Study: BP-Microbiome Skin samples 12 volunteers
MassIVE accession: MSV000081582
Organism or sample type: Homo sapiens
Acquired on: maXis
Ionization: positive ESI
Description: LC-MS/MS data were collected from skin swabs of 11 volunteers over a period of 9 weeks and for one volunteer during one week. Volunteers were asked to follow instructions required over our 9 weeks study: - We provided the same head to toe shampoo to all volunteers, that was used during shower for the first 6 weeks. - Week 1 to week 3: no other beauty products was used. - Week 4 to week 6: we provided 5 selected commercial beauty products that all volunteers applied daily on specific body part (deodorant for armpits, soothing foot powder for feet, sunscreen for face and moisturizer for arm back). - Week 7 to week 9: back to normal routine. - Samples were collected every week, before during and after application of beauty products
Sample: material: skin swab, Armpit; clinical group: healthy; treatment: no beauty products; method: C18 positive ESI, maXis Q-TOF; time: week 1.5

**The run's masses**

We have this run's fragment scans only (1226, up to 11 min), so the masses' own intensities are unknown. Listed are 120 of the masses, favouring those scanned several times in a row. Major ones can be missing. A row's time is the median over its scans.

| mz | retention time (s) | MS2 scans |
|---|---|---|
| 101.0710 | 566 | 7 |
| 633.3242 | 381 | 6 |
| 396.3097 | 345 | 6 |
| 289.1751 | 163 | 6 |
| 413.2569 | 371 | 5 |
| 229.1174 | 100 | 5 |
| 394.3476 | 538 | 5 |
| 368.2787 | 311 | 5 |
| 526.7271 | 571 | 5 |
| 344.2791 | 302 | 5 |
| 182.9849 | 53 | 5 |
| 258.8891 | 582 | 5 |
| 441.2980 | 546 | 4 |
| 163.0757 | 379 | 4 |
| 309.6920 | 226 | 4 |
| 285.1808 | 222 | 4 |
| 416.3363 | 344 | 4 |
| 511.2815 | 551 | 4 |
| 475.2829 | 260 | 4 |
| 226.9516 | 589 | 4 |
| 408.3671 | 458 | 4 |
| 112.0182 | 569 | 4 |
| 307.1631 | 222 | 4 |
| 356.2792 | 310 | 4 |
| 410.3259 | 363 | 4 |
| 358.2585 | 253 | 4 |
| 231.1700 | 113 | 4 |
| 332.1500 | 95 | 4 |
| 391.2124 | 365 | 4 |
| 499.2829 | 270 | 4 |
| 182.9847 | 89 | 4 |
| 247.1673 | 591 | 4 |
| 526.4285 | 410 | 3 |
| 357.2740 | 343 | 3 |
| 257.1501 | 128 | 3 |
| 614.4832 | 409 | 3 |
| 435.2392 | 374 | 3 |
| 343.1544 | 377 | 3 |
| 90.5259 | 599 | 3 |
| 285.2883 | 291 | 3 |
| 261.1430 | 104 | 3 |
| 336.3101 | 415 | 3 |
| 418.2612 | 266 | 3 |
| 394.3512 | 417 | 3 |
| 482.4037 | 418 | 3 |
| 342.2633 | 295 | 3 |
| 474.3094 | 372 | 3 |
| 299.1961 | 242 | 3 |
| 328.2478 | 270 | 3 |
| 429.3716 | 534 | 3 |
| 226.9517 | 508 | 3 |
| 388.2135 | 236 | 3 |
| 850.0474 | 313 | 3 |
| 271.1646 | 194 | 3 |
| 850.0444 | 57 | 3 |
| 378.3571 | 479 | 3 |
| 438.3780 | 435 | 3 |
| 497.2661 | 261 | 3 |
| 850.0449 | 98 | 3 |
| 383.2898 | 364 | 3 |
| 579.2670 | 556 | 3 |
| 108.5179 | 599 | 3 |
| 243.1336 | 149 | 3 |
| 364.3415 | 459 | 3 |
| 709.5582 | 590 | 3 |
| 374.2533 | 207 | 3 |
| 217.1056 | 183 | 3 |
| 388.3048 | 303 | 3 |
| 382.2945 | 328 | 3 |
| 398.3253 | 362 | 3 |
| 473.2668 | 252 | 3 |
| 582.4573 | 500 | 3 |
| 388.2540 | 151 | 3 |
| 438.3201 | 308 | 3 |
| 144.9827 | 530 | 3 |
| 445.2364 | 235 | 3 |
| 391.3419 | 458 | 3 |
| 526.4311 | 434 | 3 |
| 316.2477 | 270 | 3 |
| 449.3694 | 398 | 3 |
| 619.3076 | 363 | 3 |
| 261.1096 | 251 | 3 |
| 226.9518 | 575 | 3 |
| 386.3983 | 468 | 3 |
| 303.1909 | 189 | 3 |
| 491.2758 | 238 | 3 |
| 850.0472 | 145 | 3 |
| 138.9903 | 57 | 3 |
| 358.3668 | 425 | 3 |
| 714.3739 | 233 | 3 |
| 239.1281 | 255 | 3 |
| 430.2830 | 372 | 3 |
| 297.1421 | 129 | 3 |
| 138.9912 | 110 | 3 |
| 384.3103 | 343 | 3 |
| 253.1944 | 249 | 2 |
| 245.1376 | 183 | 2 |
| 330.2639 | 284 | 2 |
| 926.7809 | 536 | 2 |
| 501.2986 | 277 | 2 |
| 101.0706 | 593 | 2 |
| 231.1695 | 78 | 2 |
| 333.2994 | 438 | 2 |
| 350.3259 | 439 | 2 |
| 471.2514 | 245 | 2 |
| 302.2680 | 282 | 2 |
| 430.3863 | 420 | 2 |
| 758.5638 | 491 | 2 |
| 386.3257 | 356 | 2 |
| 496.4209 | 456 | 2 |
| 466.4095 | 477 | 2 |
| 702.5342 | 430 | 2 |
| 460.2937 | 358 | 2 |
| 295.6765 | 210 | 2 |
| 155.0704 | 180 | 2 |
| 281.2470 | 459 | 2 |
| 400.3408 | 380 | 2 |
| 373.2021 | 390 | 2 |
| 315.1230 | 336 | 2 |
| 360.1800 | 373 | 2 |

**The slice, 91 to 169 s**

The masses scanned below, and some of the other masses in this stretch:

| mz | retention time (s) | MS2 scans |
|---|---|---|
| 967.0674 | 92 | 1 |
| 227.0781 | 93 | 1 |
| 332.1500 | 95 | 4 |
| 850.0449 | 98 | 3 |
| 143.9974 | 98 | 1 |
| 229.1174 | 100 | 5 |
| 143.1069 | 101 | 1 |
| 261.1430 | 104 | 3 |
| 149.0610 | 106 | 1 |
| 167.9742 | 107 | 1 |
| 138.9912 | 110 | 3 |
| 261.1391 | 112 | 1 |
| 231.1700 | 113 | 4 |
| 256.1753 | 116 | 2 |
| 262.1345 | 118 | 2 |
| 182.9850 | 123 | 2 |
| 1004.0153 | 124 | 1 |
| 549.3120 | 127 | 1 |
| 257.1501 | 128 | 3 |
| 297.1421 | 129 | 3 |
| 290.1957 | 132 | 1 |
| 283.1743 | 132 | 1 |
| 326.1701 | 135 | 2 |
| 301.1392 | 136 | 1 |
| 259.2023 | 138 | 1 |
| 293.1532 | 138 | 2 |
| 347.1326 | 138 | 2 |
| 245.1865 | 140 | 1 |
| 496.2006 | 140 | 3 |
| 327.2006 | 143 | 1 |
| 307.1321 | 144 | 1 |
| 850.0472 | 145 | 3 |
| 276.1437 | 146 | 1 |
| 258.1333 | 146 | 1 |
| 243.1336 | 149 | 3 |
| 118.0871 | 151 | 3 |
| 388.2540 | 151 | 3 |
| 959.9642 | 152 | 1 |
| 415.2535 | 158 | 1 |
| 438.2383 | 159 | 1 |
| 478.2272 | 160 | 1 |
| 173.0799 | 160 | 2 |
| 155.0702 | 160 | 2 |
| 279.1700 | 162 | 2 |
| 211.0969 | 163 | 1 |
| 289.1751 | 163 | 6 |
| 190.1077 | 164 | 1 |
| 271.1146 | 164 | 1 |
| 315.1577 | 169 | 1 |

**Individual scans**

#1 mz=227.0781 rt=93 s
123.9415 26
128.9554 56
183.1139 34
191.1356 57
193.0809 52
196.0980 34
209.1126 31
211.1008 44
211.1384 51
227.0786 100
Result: Ion formula C11H12N2NaO2+; adduct and structure open. This ion alone may not settle the call. Some main peaks are unassigned, so the spectrum may be mixed.

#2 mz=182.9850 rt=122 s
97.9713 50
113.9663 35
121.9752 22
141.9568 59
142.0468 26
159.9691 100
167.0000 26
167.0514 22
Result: Reads as inorganic or metal-containing ion.

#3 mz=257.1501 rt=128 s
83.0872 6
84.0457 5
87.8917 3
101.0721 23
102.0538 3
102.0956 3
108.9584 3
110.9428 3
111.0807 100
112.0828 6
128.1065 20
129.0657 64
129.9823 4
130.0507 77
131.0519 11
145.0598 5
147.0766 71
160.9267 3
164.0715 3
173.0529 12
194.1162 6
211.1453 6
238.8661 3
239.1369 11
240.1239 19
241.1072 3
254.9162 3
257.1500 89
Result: C12H21N2O4+; most likely C12H20N2O4 as [M+H]+. No structure assigned. Likely class: Carboxylic acids and derivatives.
Peaks: 84.0457: C4H6NO+ | 101.0721: C4H9N2O+ | 111.0807: C7H11O+ | 128.1065: C7H14NO+ | 129.0657: C5H9N2O2+ | 130.0507: C5H8NO3+ | 145.0598: C5H9N2O3+ | 147.0766: C5H11N2O3+ | 194.1162: C11H16NO2+ loss of CH5NO2 | 211.1453: C11H19N2O2+ loss of CH2O2 | 239.1369: C12H19N2O3+ loss of H2O | 240.1239: C12H18NO4+ loss of NH3 | 257.1500: C12H21N2O4+ (precursor)
Ranked candidates for C12H20N2O4 [M+H]+: 17% N(2)-[(2E)-3-methylhex-2-enoyl]-glutamine, CCCC(C)=CC(=O)NC(CCC(N)=O)C(=O)O | 6% 5-amino-2-(hept-2-enoylamino)-5-oxopentanoic acid, CCCCC=CC(=O)NC(CCC(N)=O)C(=O)O (in silico) | 77% something else

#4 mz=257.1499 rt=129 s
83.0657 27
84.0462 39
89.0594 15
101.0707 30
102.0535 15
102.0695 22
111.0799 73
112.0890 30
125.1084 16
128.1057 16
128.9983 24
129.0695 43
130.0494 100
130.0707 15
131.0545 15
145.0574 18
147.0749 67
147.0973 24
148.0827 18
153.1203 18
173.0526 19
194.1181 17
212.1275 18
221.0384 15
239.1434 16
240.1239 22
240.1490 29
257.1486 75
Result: C12H21N2O4+; most likely C12H20N2O4 as [M+H]+. No structure assigned. Likely class: Carboxylic acids and derivatives.
Peaks: 89.0594: C4H9O2+ | 101.0707: C4H9N2O+ | 102.0535: C4H8NO2+ | 111.0799: C7H11O+ | 125.1084: C7H13N2+ | 128.1057: C7H14NO+ | 129.0695: C10H9+ | 130.0494: C5H8NO3+ | 147.0749: C5H11N2O3+ | 194.1181: C11H16NO2+ loss of CH5NO2 | 212.1275: C11H18NO3+ loss of CH3NO | 240.1239: C12H18NO4+ loss of NH3 | 257.1486: C12H21N2O4+ (precursor)
Ranked candidates for C12H20N2O4 [M+H]+: 14% 5-amino-2-(3-methylidenehexanoylamino)-5-oxopentanoic acid, C=C(CCC)CC(=O)NC(CCC(N)=O)C(=O)O | 5% N(2)-[(2E)-3-methylhex-2-enoyl]-glutamine, CCCC(C)=CC(=O)NC(CCC(N)=O)C(=O)O | 3% 5-amino-2-(hept-2-enoylamino)-5-oxopentanoic acid, CCCCC=CC(=O)NC(CCC(N)=O)C(=O)O (in silico) | 78% something else

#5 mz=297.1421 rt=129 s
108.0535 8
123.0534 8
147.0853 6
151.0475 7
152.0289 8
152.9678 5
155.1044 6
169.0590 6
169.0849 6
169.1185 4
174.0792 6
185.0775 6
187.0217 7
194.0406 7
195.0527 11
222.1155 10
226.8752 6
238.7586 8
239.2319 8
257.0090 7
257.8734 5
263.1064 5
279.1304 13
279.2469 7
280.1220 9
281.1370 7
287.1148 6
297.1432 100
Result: Best ion formula, uncertain: C12H22N2NaO5+. This scan alone may not settle the call.

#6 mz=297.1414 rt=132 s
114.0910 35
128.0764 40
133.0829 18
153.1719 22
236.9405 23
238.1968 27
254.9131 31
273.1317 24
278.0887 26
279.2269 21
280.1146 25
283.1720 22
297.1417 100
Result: Best ion formula, uncertain: C12H22N2NaO5+. This scan alone may not settle the call.

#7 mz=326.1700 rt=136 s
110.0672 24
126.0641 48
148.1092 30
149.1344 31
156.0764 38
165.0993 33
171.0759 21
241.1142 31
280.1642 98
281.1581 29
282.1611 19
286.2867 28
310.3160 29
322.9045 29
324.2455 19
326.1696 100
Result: Best ion formula, uncertain: C15H24N3O5+. This scan alone may not settle the call.

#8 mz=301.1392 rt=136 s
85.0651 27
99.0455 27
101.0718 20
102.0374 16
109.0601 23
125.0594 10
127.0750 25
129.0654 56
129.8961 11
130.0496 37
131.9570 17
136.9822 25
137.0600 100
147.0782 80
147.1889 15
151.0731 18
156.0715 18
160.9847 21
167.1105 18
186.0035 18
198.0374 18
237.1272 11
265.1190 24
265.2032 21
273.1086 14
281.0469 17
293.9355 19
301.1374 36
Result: Best ion formula, uncertain: C13H21N2O6+. Likely class: Carboxylic acids and derivatives.
Peaks: 85.0651: C5H9O+ | 101.0718: C4H9N2O+ | 109.0601: C2H9N2O3+ | 125.0594: C7H9O2+ | 127.0750: C7H11O2+ | 129.0654: C5H9N2O2+ | 130.0496: C5H8NO3+ | 137.0600: C8H9O2+ | 186.0035: C6H4NO6+ | 265.1190: C13H17N2O4+ loss of 2 H2O | 273.1086: C11H17N2O6+ loss of C2H4 | 301.1374: C13H21N2O6+ (precursor)

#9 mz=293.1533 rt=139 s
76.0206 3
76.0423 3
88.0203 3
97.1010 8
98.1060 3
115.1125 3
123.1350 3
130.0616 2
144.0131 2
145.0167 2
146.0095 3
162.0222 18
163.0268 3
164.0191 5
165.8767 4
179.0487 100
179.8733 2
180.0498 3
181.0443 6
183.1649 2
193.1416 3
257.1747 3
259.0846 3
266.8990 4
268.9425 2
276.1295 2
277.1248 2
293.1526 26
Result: [M+H]+ of C12H24N2O4S; probably S-(1-hydroxy-3-methylhexan-3-yl)-cysteinylglycine, CCCC(C)(CCO)SCC(N)C(=O)NCC(=O)O or a near isomer. Likely class: Carboxylic acids and derivatives.
Peaks: 97.1010: C7H13+ | 162.0222: C5H8NO3S+ | 179.0487: C5H11N2O3S+ | 293.1526: C12H25N2O4S+ (precursor)

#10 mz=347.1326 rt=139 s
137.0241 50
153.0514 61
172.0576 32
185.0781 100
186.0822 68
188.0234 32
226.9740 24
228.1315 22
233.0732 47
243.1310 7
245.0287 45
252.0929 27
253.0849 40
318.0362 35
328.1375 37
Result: Ion formula C15H23O9+; adduct and structure open. This scan alone may not settle the call. Some main peaks are unassigned, so the spectrum may be mixed.

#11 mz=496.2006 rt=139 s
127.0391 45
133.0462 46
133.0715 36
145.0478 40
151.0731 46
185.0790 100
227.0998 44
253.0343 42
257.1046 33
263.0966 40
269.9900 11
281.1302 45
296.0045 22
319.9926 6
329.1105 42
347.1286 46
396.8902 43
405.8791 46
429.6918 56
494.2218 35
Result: Ion formula C20H34NO13+; adduct and structure open. This scan alone may not settle the call.

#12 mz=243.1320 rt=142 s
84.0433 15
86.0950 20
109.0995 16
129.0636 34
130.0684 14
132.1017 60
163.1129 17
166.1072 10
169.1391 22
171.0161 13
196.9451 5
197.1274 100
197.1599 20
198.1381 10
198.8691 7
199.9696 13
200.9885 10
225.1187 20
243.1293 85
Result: Precursor loses CH2O2 to 197.1274. Fragments with one fitting formula: 86.0950 C5H12N+. Often a marker: 86.0950 (leucine or isoleucine immonium); isomers are possible.

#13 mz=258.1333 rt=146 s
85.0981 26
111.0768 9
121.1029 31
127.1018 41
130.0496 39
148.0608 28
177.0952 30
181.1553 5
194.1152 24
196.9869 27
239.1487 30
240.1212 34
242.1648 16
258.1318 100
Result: Best ion formula, uncertain: C12H20NO5+. This scan alone may not settle the call.

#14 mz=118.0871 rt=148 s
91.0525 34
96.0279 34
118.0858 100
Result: Ion formula C5H12NO2+; adduct and structure open. This scan alone may not settle the call.

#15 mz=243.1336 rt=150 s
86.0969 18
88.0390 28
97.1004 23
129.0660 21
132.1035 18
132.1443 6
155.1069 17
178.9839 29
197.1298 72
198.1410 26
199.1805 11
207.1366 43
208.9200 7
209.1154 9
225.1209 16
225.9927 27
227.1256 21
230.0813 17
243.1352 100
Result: C11H19N2O4+; most likely C11H18N2O4 as [M+H]+. No structure assigned.

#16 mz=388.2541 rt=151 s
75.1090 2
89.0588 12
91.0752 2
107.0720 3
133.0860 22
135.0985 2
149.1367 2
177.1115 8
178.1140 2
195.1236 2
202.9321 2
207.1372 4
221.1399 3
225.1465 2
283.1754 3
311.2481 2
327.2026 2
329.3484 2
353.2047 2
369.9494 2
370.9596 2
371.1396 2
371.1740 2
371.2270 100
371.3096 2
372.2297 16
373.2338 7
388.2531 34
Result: [M+NH4]+ of C16H34O9, probably Octaethylene glycol, OCCOCCOCCOCCOCCOCCOCCOCCO. Likely class: Organooxygen compounds.
Peaks: 89.0588: C4H9O2+ (*CCOCCO) | 133.0860: C6H13O3+ (*CCOCCOCCO) | 177.1115: C8H17O4+ (*CCOCCOCCOCCO) | 371.2270: C16H35O9+ loss of NH3 | 388.2531: C16H38NO9+ (precursor)
Ranked candidates for C16H34O9 [M+NH4]+: 85% Octaethylene glycol, OCCOCCOCCOCCOCCOCCOCCOCCO | 15% something else

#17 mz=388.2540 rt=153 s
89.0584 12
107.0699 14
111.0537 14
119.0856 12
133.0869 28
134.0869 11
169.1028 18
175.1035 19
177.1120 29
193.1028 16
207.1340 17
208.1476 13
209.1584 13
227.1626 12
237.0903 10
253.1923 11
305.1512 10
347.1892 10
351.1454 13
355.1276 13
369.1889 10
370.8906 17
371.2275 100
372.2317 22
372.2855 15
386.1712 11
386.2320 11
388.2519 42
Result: Best ion formula, uncertain: C16H38NO9+. This scan alone may not settle the call.

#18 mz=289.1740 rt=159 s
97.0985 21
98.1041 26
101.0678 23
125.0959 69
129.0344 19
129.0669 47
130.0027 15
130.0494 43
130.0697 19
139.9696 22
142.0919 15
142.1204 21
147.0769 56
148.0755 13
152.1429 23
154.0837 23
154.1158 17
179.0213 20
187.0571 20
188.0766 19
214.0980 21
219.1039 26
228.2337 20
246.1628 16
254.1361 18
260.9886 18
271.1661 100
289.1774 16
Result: C13H25N2O5+; most likely C13H24N2O5 as [M+H]+. No structure assigned. Likely class: Carboxylic acids and derivatives. This scan alone may not settle the call.
Peaks: 125.0959: C8H13O+ | 129.0344: C9H5O+ | 129.0669: C5H9N2O2+ | 130.0494: C5H8NO3+ | 147.0769: C5H11N2O3+ | 148.0755: C9H10NO+ | 152.1429: C10H18N+ | 254.1361: C13H20NO4+ loss of H2O + NH3 | 271.1661: C13H23N2O4+ loss of H2O | 289.1774: C13H25N2O5+ (precursor)
Ranked candidates for C13H24N2O5 [M+H]+: 16% 5-amino-2-(3-hydroxyoctanoylamino)-5-oxopentanoic acid, CCCCCC(O)CC(=O)NC(CCC(N)=O)C(=O)O (in silico) | 6% CCCCC(C)(O)CC(=O)NC(CCC(N)=O)C(=O)O | 78% something else

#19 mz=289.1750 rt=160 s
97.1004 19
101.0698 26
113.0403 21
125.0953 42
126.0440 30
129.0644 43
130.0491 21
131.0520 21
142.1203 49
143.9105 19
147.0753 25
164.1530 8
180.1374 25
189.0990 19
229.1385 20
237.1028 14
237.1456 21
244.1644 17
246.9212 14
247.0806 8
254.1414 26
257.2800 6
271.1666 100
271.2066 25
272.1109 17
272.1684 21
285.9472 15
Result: C13H25N2O5+; most likely C13H24N2O5 as [M+H]+. No structure assigned. Likely class: Carboxylic acids and derivatives. This scan alone may not settle the call.
Peaks: 97.1004: C7H13+ | 101.0698: C4H9N2O+ | 125.0953: C8H13O+ | 129.0644: C5H9N2O2+ | 130.0491: C5H8NO3+ | 147.0753: C5H11N2O3+ | 180.1374: C11H18NO+ | 237.1456: C9H21N2O5+ loss of C4H4 | 271.1666: C13H23N2O4+ loss of H2O
Ranked candidates for C13H24N2O5 [M+H]+: 16% 5-amino-2-(3-hydroxyoctanoylamino)-5-oxopentanoic acid, CCCCCC(O)CC(=O)NC(CCC(N)=O)C(=O)O (in silico) | 6% CCCCC(C)(O)CC(=O)NC(CCC(N)=O)C(=O)O | 78% something else

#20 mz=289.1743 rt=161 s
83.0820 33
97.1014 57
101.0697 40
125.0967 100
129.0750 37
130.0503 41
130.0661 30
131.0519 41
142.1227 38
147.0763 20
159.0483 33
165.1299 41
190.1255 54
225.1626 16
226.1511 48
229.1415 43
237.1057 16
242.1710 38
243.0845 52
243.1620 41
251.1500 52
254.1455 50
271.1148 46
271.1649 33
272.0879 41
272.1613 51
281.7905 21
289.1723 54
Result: Precursor loses H2O to 271.1649. Fragments with one fitting formula: 101.0697 C4H9N2O+, 97.1014 C7H13+.

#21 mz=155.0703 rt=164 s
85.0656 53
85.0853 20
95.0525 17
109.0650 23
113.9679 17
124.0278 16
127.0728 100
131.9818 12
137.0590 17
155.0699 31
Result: Ion formula C8H11O3+; adduct and structure open. This scan alone may not settle the call.

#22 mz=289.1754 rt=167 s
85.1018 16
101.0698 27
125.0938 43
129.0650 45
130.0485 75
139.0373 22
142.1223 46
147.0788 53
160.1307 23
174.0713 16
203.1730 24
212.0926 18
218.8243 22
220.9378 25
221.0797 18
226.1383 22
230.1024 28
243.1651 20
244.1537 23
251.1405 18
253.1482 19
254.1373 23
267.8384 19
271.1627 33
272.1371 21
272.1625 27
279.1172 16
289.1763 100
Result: C13H25N2O5+; most likely C13H24N2O5 as [M+H]+. No structure assigned. Likely class: Carboxylic acids and derivatives.
Peaks: 85.1018: C6H13+ | 101.0698: C4H9N2O+ | 129.0650: C5H9N2O2+ | 130.0485: C5H8NO3+ | 139.0373: C7H7O3+ | 142.1223: C8H16NO+ | 147.0788: C10H11O+ | 212.0926: C10H14NO4+ | 230.1024: C10H16NO5+ loss of C3H9N | 244.1537: C12H22NO4+ loss of CH3NO | 254.1373: C13H20NO4+ loss of H2O + NH3 | 271.1627: C13H23N2O4+ loss of H2O | 289.1763: C13H25N2O5+ (precursor)
Ranked candidates for C13H24N2O5 [M+H]+: 11% 5-amino-2-(3-hydroxyoctanoylamino)-5-oxopentanoic acid, CCCCCC(O)CC(=O)NC(CCC(N)=O)C(=O)O (in silico) | 10% CCCCC(C)(O)CC(=O)NC(CCC(N)=O)C(=O)O | 79% something else

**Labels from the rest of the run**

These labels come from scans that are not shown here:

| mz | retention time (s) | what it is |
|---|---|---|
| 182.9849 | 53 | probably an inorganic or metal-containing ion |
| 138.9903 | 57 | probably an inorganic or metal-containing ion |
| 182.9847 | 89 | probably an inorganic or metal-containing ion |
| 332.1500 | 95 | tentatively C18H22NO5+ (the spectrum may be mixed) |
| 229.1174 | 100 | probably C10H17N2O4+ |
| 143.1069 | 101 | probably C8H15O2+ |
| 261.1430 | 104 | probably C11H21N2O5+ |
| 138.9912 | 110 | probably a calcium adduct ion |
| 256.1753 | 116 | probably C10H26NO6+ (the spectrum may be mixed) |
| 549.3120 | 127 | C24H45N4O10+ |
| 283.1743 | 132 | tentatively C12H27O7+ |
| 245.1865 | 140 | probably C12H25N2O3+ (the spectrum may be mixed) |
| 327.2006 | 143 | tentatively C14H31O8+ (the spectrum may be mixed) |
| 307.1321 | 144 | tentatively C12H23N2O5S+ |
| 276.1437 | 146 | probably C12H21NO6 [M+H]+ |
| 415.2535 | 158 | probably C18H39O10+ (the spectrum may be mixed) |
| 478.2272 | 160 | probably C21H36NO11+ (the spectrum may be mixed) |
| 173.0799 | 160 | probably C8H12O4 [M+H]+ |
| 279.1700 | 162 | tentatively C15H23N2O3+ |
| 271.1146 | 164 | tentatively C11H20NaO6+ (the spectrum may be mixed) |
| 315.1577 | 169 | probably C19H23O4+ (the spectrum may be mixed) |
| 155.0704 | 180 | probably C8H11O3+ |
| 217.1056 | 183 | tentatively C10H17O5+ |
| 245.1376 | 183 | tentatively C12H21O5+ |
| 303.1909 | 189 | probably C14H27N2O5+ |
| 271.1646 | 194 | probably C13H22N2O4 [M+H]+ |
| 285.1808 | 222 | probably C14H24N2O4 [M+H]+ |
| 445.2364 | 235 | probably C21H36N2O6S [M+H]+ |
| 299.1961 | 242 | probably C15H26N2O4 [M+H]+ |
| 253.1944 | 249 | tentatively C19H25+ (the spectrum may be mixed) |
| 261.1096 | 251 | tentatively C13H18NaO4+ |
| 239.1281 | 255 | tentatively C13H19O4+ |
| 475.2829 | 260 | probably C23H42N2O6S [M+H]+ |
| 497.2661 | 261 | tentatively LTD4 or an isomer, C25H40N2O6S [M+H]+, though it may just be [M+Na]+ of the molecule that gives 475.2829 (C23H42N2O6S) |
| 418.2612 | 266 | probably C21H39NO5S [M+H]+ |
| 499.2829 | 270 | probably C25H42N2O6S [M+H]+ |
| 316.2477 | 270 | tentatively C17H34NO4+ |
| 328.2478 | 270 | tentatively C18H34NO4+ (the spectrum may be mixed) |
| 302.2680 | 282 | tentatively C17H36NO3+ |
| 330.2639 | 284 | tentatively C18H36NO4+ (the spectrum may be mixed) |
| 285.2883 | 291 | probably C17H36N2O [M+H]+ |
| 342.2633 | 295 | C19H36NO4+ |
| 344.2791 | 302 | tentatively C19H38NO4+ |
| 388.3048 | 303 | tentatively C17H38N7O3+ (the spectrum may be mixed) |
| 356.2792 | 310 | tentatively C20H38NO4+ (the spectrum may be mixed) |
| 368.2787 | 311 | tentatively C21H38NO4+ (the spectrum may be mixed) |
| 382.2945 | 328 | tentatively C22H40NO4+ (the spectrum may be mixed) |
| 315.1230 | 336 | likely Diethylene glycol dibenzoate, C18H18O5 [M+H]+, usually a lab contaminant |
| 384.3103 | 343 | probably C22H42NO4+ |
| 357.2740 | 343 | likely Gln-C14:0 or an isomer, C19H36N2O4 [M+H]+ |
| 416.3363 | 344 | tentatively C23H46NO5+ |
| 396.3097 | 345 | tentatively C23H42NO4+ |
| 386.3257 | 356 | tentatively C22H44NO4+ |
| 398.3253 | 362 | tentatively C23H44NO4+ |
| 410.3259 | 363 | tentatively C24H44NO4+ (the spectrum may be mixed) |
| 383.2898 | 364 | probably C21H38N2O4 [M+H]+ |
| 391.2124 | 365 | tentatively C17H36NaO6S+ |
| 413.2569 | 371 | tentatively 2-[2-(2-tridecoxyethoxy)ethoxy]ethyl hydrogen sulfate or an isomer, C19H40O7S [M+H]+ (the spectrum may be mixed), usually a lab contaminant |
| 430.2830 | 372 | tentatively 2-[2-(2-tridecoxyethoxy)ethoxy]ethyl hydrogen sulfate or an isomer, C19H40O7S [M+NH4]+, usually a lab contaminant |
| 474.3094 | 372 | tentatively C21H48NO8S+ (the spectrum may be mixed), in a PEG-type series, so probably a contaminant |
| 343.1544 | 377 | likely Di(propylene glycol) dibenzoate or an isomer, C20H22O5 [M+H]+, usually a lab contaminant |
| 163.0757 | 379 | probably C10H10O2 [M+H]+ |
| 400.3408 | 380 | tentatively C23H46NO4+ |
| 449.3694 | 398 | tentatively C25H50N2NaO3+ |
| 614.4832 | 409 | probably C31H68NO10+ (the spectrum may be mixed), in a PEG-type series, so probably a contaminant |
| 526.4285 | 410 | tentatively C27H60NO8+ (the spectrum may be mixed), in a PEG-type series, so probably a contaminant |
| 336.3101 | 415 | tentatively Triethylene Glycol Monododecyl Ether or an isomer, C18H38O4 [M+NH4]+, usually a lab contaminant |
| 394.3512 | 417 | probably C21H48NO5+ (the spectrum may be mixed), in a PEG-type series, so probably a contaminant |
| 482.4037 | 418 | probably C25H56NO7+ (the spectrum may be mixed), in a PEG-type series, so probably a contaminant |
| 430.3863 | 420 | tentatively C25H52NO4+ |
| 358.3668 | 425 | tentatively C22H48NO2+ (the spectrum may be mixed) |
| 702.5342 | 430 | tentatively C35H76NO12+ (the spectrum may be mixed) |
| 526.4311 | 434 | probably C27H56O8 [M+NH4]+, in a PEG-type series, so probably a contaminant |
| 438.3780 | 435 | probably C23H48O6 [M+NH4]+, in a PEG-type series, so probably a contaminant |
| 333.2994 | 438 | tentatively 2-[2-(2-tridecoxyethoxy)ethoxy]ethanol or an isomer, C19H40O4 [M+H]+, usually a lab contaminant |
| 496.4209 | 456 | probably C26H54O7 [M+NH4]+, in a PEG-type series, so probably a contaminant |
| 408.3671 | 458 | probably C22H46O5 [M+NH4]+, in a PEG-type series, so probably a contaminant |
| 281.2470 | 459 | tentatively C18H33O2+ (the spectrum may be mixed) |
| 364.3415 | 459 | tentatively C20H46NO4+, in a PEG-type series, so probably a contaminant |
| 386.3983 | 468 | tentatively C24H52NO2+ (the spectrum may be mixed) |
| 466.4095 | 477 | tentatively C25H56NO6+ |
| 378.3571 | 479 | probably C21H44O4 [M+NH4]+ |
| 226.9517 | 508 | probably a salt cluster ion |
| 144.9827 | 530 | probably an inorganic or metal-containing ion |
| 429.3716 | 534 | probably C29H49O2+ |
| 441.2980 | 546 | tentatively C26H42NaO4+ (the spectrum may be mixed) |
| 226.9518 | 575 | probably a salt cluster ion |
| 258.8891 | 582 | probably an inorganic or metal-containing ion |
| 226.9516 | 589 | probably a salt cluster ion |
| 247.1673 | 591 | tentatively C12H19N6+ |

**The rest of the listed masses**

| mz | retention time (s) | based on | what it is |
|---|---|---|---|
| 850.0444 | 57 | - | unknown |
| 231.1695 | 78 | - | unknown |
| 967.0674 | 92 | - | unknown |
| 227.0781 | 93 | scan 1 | probably C11H12N2NaO2+ (the spectrum may be mixed) |
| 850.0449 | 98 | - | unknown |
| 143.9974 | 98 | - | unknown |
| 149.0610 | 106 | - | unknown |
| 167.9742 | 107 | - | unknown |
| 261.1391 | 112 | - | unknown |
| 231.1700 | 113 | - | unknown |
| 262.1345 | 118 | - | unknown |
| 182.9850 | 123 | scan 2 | probably an inorganic or metal-containing ion |
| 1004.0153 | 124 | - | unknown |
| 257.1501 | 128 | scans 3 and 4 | probably C12H20N2O4 [M+H]+ |
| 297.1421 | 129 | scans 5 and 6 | tentatively C12H22N2NaO5+ |
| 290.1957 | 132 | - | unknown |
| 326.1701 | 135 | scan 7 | tentatively C15H24N3O5+ |
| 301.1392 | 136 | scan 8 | tentatively C13H21N2O6+ |
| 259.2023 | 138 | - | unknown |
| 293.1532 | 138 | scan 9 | likely S-(1-hydroxy-3-methylhexan-3-yl)-cysteinylglycine or an isomer, C12H24N2O4S [M+H]+ |
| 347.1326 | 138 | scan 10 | probably C15H23O9+ (the spectrum may be mixed) |
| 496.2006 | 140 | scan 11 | probably C20H34NO13+ |
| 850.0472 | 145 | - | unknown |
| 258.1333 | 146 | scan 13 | tentatively C12H20NO5+ |
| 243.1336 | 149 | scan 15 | probably C11H18N2O4 [M+H]+ |
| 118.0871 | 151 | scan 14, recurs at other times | probably C5H12NO2+ (perhaps background, or a peak's tail) |
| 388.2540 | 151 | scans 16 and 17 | likely Octaethylene glycol, C16H34O9 [M+NH4]+, usually a lab contaminant |
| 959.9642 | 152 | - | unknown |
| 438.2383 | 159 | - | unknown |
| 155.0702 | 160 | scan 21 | probably C8H11O3+ |
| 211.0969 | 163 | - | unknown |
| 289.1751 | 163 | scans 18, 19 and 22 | probably C13H24N2O5 [M+H]+ |
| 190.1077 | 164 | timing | probably [M+NH4]+ of the molecule that gives 173.0799 (C8H12O4) |
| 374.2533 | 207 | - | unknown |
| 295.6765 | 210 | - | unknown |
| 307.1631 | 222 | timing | probably [M+Na]+ of the molecule that gives 285.1808 (C14H24N2O4) |
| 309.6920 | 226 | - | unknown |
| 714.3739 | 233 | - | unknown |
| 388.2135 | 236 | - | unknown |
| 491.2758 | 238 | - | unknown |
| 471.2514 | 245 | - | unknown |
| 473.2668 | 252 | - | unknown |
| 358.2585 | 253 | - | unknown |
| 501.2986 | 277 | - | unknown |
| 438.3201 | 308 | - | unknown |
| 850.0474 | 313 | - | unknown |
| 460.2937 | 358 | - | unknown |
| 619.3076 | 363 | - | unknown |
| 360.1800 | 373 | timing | probably [M+NH4]+ of the molecule that gives 343.1544 (likely Di(propylene glycol) dibenzoate or an isomer), usually a lab contaminant |
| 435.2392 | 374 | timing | probably [M+Na]+ of the molecule that gives 413.2569 (C19H40O7S), usually a lab contaminant |
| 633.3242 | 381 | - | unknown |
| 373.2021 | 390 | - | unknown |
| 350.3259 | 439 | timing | probably [M+NH4]+ of the molecule that gives 333.2994 (tentatively 2-[2-(2-tridecoxyethoxy)ethoxy]ethanol or an isomer), usually a lab contaminant |
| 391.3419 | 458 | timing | probably [M+H]+ of the molecule that gives 408.3671 (C22H46O5), in a PEG-type series, so probably a contaminant |
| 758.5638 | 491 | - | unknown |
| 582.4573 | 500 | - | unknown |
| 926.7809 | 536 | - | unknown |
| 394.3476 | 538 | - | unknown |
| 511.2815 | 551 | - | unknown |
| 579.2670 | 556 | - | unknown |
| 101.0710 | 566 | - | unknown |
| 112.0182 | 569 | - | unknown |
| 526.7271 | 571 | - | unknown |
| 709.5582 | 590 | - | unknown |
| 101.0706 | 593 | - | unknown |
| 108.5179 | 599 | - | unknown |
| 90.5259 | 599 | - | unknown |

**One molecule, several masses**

- At 160 s, 2 masses probably come from one molecule, C8H12O4: 173.0799 [M+H]+ and 190.1077 [M+NH4]+.
- At 222 s, 2 masses probably come from one molecule, C14H24N2O4: 285.1808 [M+H]+ and 307.1631 [M+Na]+.
- At 371 s, 2 masses probably come from one molecule, tentatively 2-[2-(2-tridecoxyethoxy)ethoxy]ethyl hydrogen sulfate or an isomer (C19H40O7S), usually a lab contaminant: 413.2569 [M+H]+ and 435.2392 [M+Na]+.
- At 377 s, 2 masses probably come from one molecule, likely Di(propylene glycol) dibenzoate or an isomer (C20H22O5), usually a lab contaminant: 343.1544 [M+H]+ and 360.1800 [M+NH4]+.
- At 438 s, 2 masses probably come from one molecule, tentatively 2-[2-(2-tridecoxyethoxy)ethoxy]ethanol or an isomer (C19H40O4), usually a lab contaminant: 333.2994 [M+H]+ and 350.3259 [M+NH4]+.
- At 458 s, 2 masses probably come from one molecule, C22H46O5, in a PEG-type series, so probably a contaminant: 408.3671 [M+NH4]+ and 391.3419 [M+H]+.